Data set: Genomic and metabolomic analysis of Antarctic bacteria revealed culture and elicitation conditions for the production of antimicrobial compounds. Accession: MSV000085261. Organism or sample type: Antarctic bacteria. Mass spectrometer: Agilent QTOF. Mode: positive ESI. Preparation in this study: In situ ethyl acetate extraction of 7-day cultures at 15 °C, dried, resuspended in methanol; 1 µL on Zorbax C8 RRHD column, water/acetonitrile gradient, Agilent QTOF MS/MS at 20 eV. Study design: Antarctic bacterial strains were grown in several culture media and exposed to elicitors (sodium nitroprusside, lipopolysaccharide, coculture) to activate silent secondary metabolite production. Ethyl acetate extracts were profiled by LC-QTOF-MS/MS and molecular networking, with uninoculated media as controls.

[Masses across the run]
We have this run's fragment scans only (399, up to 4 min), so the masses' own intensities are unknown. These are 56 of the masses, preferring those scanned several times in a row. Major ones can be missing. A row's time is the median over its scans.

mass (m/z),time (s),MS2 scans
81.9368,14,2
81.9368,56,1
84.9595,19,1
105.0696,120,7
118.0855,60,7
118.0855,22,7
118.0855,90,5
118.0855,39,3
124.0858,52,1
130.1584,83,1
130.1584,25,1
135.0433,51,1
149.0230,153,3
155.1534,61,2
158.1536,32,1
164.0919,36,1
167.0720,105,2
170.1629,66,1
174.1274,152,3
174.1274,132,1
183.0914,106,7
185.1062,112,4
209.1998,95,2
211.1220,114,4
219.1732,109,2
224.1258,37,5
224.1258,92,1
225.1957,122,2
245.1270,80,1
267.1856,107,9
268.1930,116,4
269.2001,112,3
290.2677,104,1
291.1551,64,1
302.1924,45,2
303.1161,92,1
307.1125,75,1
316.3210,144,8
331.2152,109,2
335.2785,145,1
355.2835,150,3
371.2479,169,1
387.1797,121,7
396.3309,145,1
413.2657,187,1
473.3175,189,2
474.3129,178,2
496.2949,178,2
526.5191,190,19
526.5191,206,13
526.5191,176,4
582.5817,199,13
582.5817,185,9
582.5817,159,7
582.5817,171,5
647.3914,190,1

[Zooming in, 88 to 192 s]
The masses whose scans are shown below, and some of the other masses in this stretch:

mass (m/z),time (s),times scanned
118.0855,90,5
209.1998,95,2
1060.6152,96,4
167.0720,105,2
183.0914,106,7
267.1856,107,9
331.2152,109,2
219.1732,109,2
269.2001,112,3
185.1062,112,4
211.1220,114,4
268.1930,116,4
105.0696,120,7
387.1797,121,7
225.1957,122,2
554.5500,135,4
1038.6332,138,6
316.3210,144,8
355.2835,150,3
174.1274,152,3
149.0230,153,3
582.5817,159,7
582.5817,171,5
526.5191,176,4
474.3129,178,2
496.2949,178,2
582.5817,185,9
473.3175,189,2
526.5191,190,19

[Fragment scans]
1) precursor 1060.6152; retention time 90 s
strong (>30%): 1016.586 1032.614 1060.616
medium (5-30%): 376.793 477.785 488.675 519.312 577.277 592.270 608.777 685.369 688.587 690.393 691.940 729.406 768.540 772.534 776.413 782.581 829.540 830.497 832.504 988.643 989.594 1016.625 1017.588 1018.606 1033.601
Precursor loses HCN to 1033.601, CO to 1032.614, C2H2O to 1018.606, CO2 to 1016.625.

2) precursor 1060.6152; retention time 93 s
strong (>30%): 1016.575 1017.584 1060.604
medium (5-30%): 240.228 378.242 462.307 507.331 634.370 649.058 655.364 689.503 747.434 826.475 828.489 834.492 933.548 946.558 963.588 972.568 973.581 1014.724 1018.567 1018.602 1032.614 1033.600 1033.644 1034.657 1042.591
Precursor loses HCN to 1033.600, CO to 1032.614, C2H2O to 1018.602, C3H6 to 1018.567.

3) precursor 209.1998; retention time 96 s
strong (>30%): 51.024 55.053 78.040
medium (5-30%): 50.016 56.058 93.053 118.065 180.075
Composition C13H25N2+; not identified further. A better scan would help confirm this.
Peaks: 51.024 C4H3+; 55.053 C4H7+
Structure candidates for C13H24N2 [M+H]+, most likely first: N,N'-dicyclohexylmethanimidamide, C(=NC1CCCCC1)NC1CCCCC1 (0.13); something else (0.87)

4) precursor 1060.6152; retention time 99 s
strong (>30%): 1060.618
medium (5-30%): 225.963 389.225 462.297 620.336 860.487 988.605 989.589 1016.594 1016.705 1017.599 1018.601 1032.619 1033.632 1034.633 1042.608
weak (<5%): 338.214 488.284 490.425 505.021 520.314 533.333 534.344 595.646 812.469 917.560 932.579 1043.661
Precursor loses H2O to 1042.608, CO to 1032.619, C2H2O to 1018.601.

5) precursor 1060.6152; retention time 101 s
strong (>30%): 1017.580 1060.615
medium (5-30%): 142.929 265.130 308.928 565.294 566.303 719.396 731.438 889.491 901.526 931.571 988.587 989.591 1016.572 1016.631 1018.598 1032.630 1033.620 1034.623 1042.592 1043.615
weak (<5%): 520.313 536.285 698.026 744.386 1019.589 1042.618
Precursor loses C2H2O to 1018.598, CO2 to 1016.631, C5H7NO3 to 931.571.

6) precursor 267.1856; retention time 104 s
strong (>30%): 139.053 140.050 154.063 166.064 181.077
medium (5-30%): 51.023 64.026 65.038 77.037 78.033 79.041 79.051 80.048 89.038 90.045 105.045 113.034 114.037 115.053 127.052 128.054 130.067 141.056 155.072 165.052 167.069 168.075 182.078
Likely calcium adduct ion: CaC14H29NO+.

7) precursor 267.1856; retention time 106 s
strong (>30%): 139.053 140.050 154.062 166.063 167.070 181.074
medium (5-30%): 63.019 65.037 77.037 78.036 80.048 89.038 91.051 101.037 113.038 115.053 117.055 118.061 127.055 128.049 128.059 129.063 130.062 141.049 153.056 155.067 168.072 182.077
Likely calcium adduct ion: CaC14H29NO+.

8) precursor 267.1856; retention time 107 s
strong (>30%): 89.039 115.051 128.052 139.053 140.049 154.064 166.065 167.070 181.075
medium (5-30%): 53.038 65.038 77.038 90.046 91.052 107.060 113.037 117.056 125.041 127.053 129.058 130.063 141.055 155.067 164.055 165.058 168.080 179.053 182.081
Likely calcium adduct ion: CaC14H29NO+.

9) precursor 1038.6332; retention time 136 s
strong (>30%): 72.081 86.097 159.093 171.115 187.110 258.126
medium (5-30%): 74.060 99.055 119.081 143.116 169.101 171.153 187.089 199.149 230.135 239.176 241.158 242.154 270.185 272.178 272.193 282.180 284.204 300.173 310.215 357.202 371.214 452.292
Fragments with one fitting formula: 169.101 C13H13+, 99.055 C4H7N2O+, 86.097 C5H12N+, 74.060 C3H8NO+, 72.081 C4H10N+.

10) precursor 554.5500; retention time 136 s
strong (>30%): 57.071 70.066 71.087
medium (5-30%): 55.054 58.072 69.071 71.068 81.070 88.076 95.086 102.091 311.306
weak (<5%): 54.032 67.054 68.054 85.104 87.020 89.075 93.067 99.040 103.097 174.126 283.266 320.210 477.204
Tentative composition C35H72NO3+.
Peaks: 55.054 C4H7+; 57.071 C4H9+; 69.071 C5H9+; 71.087 C5H11+; 81.070 C6H9+; 95.086 C7H11+

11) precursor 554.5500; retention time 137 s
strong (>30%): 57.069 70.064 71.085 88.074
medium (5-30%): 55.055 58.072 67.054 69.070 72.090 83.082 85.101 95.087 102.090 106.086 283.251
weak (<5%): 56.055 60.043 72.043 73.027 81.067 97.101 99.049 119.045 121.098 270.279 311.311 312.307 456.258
Tentative composition C35H72NO3+.
Peaks: 55.055 C4H7+; 57.069 C4H9+; 67.054 C5H7+; 69.070 C5H9+; 71.085 C5H11+; 85.101 C6H13+; 97.101 C7H13+

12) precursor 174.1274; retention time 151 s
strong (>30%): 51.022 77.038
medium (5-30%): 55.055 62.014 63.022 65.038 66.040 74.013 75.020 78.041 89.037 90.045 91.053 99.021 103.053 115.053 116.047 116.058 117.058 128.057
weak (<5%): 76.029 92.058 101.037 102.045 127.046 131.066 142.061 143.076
Tentatively 2,2,4-Trimethyl-1,2-dihydroquinoline, CC1=CC(C)(C)Nc2ccccc21 (C12H15N, [M+H]+).
Peaks: 51.022 C4H3+; 55.055 C4H7+; 63.022 C5H3+; 65.038 C5H5+; 77.038 C6H5+; 89.037 C7H5+; 91.053 C7H7+; 103.053 C8H7+; 115.053 C9H7+
Structure candidates for C12H15N [M+H]+, most likely first: 2,2,4-Trimethyl-1,2-dihydroquinoline, CC1=CC(C)(C)Nc2ccccc21 (0.55); something else (0.45)

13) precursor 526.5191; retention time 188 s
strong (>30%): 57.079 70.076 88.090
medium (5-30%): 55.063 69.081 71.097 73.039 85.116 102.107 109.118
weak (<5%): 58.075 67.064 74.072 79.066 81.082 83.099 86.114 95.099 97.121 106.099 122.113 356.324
Composition C33H68NO3+; not identified further. A better scan would help confirm this. Some main peaks are unassigned, so the spectrum may be mixed.

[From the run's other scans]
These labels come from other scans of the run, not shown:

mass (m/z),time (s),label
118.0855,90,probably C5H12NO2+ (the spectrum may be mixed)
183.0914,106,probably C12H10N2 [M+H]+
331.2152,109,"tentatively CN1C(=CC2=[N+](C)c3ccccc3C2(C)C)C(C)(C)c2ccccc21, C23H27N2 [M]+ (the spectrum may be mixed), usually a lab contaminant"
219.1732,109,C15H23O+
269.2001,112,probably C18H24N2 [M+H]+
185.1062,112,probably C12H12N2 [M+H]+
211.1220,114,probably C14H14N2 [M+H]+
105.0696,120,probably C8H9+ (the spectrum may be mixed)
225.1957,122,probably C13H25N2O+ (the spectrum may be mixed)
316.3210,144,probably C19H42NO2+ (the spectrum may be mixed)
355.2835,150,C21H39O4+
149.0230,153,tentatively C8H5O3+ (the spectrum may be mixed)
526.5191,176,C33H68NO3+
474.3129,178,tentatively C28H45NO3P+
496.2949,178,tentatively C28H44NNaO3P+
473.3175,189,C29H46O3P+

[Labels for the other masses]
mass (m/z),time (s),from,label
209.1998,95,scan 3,probably C13H25N2+
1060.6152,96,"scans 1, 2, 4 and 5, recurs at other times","unassigned (perhaps background, or a peak's tail)"
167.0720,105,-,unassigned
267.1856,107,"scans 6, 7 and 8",probably a calcium adduct ion
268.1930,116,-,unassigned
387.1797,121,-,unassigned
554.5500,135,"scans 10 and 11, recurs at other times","tentatively C35H72NO3+ (perhaps background, or a peak's tail)"
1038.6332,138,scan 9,unassigned
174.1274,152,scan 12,"tentatively 2,2,4-Trimethyl-1,2-dihydroquinoline, C12H15N [M+H]+, usually a lab contaminant"
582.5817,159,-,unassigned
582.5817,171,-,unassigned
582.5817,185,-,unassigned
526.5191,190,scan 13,probably C33H68NO3+ (the spectrum may be mixed)